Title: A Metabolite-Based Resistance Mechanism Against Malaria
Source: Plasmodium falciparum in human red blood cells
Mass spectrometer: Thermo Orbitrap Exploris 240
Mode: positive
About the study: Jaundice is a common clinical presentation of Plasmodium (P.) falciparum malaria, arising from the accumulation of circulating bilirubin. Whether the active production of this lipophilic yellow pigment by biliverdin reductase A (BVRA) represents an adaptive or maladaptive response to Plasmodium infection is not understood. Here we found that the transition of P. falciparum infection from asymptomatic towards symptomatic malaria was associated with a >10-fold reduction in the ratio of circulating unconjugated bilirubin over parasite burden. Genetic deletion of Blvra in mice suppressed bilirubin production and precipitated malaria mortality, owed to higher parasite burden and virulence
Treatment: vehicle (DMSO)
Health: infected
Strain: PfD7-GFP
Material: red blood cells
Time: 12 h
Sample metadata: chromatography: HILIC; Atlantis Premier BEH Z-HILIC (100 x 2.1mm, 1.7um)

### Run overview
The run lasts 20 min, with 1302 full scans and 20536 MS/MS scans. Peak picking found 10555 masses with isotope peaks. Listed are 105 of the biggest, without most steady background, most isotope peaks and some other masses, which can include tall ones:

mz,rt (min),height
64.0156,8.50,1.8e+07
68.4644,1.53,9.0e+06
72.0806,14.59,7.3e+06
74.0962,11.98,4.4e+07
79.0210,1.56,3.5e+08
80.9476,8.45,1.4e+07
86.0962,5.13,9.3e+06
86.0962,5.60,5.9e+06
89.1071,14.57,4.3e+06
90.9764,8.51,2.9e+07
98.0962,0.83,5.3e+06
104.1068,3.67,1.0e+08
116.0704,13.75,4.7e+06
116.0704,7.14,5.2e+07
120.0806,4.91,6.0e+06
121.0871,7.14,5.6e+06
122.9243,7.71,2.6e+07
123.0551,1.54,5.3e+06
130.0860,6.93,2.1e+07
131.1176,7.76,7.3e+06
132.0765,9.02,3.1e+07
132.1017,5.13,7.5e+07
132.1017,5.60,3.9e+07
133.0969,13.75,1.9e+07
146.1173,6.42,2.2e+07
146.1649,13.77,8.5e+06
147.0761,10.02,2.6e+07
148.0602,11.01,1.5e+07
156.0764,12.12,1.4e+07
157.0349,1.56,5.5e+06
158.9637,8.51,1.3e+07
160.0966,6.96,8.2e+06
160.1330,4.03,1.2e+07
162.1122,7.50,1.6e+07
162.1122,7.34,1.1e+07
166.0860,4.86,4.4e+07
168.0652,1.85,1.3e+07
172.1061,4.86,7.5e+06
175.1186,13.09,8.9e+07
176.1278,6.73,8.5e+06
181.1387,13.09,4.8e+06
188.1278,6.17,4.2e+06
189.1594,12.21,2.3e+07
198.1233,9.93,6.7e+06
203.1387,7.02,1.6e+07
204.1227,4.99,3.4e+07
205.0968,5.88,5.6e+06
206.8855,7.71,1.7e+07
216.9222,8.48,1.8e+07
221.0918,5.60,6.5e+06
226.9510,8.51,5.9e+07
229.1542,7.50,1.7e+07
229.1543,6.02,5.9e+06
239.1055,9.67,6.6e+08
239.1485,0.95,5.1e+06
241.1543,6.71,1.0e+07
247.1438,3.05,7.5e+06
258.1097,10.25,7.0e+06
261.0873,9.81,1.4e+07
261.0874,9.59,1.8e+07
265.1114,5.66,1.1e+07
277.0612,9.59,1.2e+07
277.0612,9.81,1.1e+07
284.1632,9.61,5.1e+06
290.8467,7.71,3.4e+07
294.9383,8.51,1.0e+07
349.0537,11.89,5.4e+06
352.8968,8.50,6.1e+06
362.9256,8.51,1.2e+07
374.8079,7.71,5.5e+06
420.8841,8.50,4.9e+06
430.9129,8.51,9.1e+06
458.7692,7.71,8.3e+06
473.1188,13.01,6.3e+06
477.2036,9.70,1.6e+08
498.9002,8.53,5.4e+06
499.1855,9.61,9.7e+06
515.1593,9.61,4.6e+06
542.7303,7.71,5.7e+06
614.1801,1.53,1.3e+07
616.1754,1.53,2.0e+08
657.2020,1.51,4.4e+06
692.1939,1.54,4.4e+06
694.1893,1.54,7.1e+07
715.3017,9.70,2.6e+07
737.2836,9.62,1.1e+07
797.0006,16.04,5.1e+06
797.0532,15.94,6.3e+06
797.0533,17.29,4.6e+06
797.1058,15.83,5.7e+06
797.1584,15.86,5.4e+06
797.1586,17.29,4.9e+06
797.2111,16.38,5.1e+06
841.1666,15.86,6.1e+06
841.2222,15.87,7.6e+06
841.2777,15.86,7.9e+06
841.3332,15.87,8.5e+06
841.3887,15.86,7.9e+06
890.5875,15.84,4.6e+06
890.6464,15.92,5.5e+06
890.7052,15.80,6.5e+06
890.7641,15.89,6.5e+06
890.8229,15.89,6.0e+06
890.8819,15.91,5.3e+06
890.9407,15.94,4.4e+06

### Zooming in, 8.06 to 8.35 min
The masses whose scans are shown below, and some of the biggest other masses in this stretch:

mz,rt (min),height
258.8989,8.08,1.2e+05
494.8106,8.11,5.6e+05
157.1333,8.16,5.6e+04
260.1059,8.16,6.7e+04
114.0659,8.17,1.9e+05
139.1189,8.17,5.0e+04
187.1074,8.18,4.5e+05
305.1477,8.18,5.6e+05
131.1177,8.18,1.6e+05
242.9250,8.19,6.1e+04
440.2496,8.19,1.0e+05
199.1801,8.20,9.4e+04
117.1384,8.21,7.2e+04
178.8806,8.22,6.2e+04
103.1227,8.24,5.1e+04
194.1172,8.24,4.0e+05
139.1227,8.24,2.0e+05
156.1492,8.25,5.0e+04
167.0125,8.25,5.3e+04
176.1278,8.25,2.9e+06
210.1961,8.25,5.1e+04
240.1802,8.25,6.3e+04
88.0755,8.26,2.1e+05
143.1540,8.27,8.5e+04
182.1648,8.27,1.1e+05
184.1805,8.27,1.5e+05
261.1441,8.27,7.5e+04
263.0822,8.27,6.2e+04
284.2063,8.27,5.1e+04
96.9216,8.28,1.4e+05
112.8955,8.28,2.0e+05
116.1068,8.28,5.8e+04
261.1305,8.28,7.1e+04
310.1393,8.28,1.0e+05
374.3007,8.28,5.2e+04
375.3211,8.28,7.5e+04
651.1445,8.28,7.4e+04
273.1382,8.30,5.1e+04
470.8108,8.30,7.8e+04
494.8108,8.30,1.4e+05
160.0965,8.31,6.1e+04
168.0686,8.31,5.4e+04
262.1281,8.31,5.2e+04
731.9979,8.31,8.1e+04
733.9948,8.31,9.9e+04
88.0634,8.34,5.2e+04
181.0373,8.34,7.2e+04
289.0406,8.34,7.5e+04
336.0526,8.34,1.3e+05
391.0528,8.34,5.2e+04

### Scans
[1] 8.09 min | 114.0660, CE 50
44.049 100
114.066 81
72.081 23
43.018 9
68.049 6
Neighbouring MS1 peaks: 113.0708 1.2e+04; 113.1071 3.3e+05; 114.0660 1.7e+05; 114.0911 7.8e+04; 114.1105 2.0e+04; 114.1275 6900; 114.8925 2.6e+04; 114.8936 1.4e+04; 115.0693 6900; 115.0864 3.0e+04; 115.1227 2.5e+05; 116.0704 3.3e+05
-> [M+H]+ of C4H7N3O, probably Creatinine, CN1CC(=O)NC1=N.
Peak assignments: 114.066 = C4H8N3O+ precursor; 44.049 = C2H6N+ loss of C2H2N2O; 43.018 = C2H3O+ loss of C2H5N3
Structure candidates for C4H7N3O [M+H]+, most likely first: 86% Creatinine, CN1CC(=O)NC1=N; 14% not listed

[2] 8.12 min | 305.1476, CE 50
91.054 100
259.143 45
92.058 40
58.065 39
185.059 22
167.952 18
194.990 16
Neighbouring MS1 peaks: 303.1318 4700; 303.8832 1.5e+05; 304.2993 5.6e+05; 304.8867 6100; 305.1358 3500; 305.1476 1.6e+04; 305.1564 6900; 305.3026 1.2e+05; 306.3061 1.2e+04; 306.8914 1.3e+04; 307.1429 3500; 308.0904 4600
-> Neutral losses: CH2O2 to 259.143. Small ions: 91.054 C7H7+, 58.065 C3H8N+. Often a marker: 91.054 (benzyl or tropylium); isomers are possible. The spectrum may be mixed.

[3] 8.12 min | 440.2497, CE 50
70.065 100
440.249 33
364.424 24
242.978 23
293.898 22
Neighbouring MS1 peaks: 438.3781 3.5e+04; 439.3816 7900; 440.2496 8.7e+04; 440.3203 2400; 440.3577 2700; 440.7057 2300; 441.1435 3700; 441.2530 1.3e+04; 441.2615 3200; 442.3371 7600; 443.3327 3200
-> Ion C20H34N5O6+, likely [M+H]+ of C20H33N5O6; structure open. Class: Polypeptides. A better scan would help confirm this.
Peak assignments: 440.249 = C20H34N5O6+ precursor; 70.065 = C4H8N+
Structure candidates for C20H33N5O6 [M+H]+, most likely first: 7% CC(C)C(N)C(=O)N1CCCC1C(=O)N1CCCC1C(=O)NC(CCC(N)=O)C(=O)O (in silico); 5% CC(C)C(NC(=O)C1CCCN1C(=O)C1CCCN1)C(=O)NC(CCC(N)=O)C(=O)O (in silico); 88% not listed

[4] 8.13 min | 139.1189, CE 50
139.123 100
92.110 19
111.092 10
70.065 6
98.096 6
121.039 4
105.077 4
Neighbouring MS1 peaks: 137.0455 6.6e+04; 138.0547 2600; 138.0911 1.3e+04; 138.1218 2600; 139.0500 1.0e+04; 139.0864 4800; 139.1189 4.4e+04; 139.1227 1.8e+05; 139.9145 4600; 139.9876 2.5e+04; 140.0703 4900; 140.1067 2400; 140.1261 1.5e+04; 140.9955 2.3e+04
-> Not annotated. The spectrum may be mixed.

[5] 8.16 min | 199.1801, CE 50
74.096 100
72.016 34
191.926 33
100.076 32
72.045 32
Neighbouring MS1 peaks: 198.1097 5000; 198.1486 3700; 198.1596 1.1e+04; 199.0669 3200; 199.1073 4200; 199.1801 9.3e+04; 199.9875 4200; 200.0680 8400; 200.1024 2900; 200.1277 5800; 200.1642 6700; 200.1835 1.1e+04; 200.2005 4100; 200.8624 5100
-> Ion C11H23N2O+, likely [M+H]+ of C11H22N2O; structure open. Class: Organic carbonic acids and derivatives.
Peak assignments: 100.076 = C5H10NO+ loss of C6H13N; 74.096 = C4H12N+; 72.045 = C3H6NO+

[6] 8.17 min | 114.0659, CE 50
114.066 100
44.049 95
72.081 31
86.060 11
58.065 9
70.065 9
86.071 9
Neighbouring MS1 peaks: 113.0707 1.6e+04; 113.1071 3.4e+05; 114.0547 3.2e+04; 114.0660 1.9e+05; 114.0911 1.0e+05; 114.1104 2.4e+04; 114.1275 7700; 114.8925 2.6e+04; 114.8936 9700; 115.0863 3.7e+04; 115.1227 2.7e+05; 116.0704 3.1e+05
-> [M+H]+ of C4H7N3O, probably Creatinine, CN1CC(=O)NC1=N. Class: Carboxylic acids and derivatives.
Peak assignments: 114.066 = C4H8N3O+ precursor; 86.071 = C3H8N3+ loss of CO; 58.065 = C3H8N+ loss of CN2O; 44.049 = C2H6N+ loss of C2H2N2O
Structure candidates for C4H7N3O [M+H]+, most likely first: 87% Creatinine, CN1CC(=O)NC1=N; 13% not listed

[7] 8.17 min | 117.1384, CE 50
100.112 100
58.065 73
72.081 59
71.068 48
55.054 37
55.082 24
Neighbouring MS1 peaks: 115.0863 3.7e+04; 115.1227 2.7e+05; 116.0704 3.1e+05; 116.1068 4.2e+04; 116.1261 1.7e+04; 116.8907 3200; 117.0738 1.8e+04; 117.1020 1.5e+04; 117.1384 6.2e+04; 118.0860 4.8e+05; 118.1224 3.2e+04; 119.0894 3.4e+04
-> Ion C6H17N2+, likely [M+H]+ of C6H16N2; structure open.
Peak assignments: 100.112 = C6H14N+ loss of NH3; 72.081 = C4H10N+ loss of C2H7N; 58.065 = C3H8N+ loss of C3H9N; 55.054 = C4H7+
Structure candidates for C6H16N2 [M+H]+, most likely first: 12% N',N',2-trimethylpropane-1,3-diamine, CC(CN)CN(C)C; 9% N',N'-dimethylbutane-1,4-diamine, CN(C)CCCCN; 79% not listed

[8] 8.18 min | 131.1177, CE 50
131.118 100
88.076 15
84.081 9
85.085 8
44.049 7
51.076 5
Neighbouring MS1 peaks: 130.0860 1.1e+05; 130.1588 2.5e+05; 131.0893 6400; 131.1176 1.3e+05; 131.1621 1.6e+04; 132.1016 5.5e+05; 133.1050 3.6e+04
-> Tentatively 1-Piperazineethanol, OCCN1CCNCC1 (C6H14N2O, [M+H]+).
Peak assignments: 131.118 = C6H15N2O+ precursor; 88.076 = C4H10NO+ loss of C2H5N; 84.081 = C5H10N+ loss of CH5NO; 44.049 = C2H6N+ loss of C4H9NO
Structure candidates for C6H14N2O [M+H]+, most likely first: 52% 1-Piperazineethanol, OCCN1CCNCC1; 48% not listed

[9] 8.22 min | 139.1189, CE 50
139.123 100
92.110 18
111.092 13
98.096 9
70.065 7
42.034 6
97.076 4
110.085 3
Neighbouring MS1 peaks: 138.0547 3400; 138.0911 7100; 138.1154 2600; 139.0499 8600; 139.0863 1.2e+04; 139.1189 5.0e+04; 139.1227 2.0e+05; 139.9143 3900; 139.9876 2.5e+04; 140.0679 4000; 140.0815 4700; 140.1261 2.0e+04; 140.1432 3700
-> Not annotated. The spectrum may be mixed.

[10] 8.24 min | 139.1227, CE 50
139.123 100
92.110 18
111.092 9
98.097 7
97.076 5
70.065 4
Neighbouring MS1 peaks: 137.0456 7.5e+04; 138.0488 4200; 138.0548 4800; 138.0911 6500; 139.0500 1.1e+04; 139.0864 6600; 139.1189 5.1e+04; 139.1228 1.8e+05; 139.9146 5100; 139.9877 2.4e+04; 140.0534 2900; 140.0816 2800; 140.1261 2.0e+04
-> Composition C8H15N2+; not identified further.
Peak assignments: 139.123 = C8H15N2+ precursor; 111.092 = C6H11N2+ loss of C2H4; 98.097 = C6H12N+ loss of C2H3N; 97.076 = C5H9N2+ loss of C3H6; 70.065 = C4H8N+ loss of C4H7N

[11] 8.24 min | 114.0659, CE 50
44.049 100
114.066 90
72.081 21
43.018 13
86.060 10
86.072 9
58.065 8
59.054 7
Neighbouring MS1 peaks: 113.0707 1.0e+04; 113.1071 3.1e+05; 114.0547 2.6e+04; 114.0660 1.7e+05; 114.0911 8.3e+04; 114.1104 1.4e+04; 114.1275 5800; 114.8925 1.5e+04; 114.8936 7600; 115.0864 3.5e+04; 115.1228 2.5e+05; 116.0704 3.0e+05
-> [M+H]+ of C4H7N3O, probably Creatinine, CN1CC(=O)NC1=N. Class: Carboxylic acids and derivatives.
Peak assignments: 114.066 = C4H8N3O+ precursor; 86.072 = C3H8N3+ loss of CO; 58.065 = C3H8N+ loss of CN2O; 44.049 = C2H6N+ loss of C2H2N2O; 43.018 = C2H3O+ loss of C2H5N3
Structure candidates for C4H7N3O [M+H]+, most likely first: 87% Creatinine, CN1CC(=O)NC1=N; 13% not listed

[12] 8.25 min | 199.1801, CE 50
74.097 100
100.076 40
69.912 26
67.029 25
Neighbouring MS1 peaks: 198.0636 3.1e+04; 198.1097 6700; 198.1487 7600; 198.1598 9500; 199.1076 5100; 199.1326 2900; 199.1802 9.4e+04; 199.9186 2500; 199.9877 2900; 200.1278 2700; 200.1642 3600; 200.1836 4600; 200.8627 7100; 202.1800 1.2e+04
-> Ion C11H23N2O+, likely [M+H]+ of C11H22N2O; structure open. Class: Organic carbonic acids and derivatives.
Peak assignments: 100.076 = C5H10NO+ loss of C6H13N; 74.097 = C4H12N+; 67.029 = C3H3N2+
Structure candidates for C11H22N2O [M+H]+, most likely first: 37% 3-cyclohexyl-1,1-diethylurea, CCN(CC)C(=O)NC1CCCCC1; 63% not listed

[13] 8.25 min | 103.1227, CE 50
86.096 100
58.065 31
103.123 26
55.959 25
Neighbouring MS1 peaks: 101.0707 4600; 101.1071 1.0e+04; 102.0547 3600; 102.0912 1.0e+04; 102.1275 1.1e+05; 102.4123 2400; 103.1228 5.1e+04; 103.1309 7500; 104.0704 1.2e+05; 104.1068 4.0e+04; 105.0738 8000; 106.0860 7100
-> Ion C5H15N2+, likely [M+H]+ of C5H14N2; structure open.
Peak assignments: 103.123 = C5H15N2+ precursor; 86.096 = C5H12N+ loss of NH3; 58.065 = C3H8N+ loss of C2H7N

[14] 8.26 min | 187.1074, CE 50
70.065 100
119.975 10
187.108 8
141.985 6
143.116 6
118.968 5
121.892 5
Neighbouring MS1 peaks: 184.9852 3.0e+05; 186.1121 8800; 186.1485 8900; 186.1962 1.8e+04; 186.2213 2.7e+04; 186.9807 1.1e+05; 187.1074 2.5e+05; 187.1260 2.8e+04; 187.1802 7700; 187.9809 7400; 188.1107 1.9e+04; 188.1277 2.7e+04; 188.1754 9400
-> Ion C8H15N2O3+, likely [M+H]+ of C8H14N2O3; structure open.
Peak assignments: 187.108 = C8H15N2O3+ precursor; 70.065 = C4H8N+
Structure candidates for C8H14N2O3 [M+H]+, most likely first: 30% H-pro-ala-oh, CC(NC(=O)C1CCCN1)C(=O)O; 4% Alanyl-proline, CC(N)C(=O)N1CCCC1C(=O)O; 66% not listed

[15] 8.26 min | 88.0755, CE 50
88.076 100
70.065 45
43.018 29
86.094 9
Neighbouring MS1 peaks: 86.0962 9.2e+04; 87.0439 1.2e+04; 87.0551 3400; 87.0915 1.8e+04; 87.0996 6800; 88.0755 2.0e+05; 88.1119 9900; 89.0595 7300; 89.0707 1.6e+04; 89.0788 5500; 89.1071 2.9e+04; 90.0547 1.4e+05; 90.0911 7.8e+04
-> Ion C4H10NO+, likely [M+H]+ of C4H9NO; structure open.
Peak assignments: 88.076 = C4H10NO+ precursor; 70.065 = C4H8N+ loss of H2O; 43.018 = C2H3O+ loss of C2H7N
Structure candidates for C4H9NO [M+H]+, most likely first: 17% 2-(1-Aziridinyl)ethanol, OCCN1CC1; 5% 3-aminobut-3-en-2-ol, C=C(N)C(C)O; 3% (1-methylaziridin-2-yl)methanol, CN1CC1CO; 75% not listed

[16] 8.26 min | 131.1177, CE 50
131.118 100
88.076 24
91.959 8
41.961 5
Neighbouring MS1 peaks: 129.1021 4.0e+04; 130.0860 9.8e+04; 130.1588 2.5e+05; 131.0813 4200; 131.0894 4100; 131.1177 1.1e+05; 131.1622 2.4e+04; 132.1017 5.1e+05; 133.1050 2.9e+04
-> Ion C6H15N2O+, likely [M+H]+ of C6H14N2O; structure open.
Peak assignments: 131.118 = C6H15N2O+ precursor; 88.076 = C4H10NO+ loss of C2H5N

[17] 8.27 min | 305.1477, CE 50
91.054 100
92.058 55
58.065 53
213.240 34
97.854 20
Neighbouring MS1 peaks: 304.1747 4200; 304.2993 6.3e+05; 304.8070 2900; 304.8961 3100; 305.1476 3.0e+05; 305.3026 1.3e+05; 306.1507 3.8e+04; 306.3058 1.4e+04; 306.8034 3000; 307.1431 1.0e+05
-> Small ions: 91.054 C7H7+, 58.065 C3H8N+. Often a marker: 91.054 (benzyl or tropylium); isomers are possible.

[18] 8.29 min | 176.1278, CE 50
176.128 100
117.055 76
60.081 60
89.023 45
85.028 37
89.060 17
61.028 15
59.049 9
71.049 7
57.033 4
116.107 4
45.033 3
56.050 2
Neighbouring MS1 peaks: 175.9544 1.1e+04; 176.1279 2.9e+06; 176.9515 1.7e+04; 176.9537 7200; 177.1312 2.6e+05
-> Level 3: related to the [M+H]+ ion of Carnitine, C[N+](C)(C)CC(O)CC(=O)[O-], with +CH2 (+14.0157 Da). That gives C8H17NO3 ([M+H]+). The formula is firmer than the structure.
Peak assignments: 176.128 = C8H18NO3+ precursor; 117.055 = C5H9O3+ loss of C3H9N; 116.107 = C6H14NO+ loss of C2H4O2; 85.028 = C4H5O2+; 71.049 = C4H7O+; 61.028 = C2H5O2+; 60.081 = C3H10N+; 57.033 = C3H5O+

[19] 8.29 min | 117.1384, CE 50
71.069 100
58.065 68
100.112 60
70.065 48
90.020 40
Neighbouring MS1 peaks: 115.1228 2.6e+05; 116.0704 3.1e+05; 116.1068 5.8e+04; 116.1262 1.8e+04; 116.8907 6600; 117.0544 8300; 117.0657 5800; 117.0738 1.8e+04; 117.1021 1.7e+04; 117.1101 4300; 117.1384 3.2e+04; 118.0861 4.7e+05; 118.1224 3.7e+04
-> Ion C6H17N2+, likely [M+H]+ of C6H16N2; structure open. Much of the strong signal is not assigned to this ion. The spectrum may be mixed.

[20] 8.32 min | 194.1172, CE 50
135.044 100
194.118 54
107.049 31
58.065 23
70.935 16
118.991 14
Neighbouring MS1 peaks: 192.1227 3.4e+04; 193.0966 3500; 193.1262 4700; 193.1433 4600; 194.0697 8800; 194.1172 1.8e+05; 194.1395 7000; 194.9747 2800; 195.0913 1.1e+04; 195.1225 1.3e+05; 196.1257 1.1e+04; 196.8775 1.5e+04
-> Neutral losses: C3H9N to 135.044. Small ions: 107.049 C7H7O+, 58.065 C3H8N+.

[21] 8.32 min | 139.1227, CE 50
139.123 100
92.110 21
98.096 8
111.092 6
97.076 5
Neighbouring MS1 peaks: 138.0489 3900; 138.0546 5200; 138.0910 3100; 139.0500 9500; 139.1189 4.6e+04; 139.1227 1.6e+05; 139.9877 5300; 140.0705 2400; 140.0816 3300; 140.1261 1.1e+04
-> Composition C8H15N2+; not identified further.

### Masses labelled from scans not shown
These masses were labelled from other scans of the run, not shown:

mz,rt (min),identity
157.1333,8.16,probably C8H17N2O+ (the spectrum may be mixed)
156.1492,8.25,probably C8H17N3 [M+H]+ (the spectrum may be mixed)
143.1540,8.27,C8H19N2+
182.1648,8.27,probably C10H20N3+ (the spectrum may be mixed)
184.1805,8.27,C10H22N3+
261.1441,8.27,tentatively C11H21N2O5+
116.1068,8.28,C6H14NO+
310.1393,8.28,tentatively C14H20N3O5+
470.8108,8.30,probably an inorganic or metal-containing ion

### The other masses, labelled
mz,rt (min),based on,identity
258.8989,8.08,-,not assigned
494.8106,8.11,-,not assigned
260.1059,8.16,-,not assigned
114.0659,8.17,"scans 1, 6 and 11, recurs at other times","likely Creatinine, C4H7N3O [M+H]+ (perhaps background, or a peak's tail)"
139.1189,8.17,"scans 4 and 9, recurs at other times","not assigned (perhaps background, or a peak's tail)"
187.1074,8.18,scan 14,probably C8H14N2O3 [M+H]+
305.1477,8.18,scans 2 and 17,not assigned
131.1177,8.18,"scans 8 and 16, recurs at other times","tentatively 1-Piperazineethanol, C6H14N2O [M+H]+, usually a lab contaminant (perhaps background, or a peak's tail)"
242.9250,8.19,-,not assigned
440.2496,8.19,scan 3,probably C20H33N5O6 [M+H]+
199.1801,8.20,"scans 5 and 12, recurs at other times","probably C11H22N2O [M+H]+ (perhaps background, or a peak's tail)"
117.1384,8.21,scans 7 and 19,probably C6H16N2 [M+H]+
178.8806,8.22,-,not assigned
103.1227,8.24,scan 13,probably C5H14N2 [M+H]+
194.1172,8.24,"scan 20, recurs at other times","not assigned (perhaps background, or a peak's tail)"
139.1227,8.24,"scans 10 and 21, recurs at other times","C8H15N2+ (perhaps background, or a peak's tail)"
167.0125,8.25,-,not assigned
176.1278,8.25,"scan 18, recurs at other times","probably C8H17NO3 [M+H]+ (perhaps background, or a peak's tail)"
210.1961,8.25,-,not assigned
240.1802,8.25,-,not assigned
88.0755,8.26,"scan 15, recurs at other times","probably C4H9NO [M+H]+ (perhaps background, or a peak's tail)"
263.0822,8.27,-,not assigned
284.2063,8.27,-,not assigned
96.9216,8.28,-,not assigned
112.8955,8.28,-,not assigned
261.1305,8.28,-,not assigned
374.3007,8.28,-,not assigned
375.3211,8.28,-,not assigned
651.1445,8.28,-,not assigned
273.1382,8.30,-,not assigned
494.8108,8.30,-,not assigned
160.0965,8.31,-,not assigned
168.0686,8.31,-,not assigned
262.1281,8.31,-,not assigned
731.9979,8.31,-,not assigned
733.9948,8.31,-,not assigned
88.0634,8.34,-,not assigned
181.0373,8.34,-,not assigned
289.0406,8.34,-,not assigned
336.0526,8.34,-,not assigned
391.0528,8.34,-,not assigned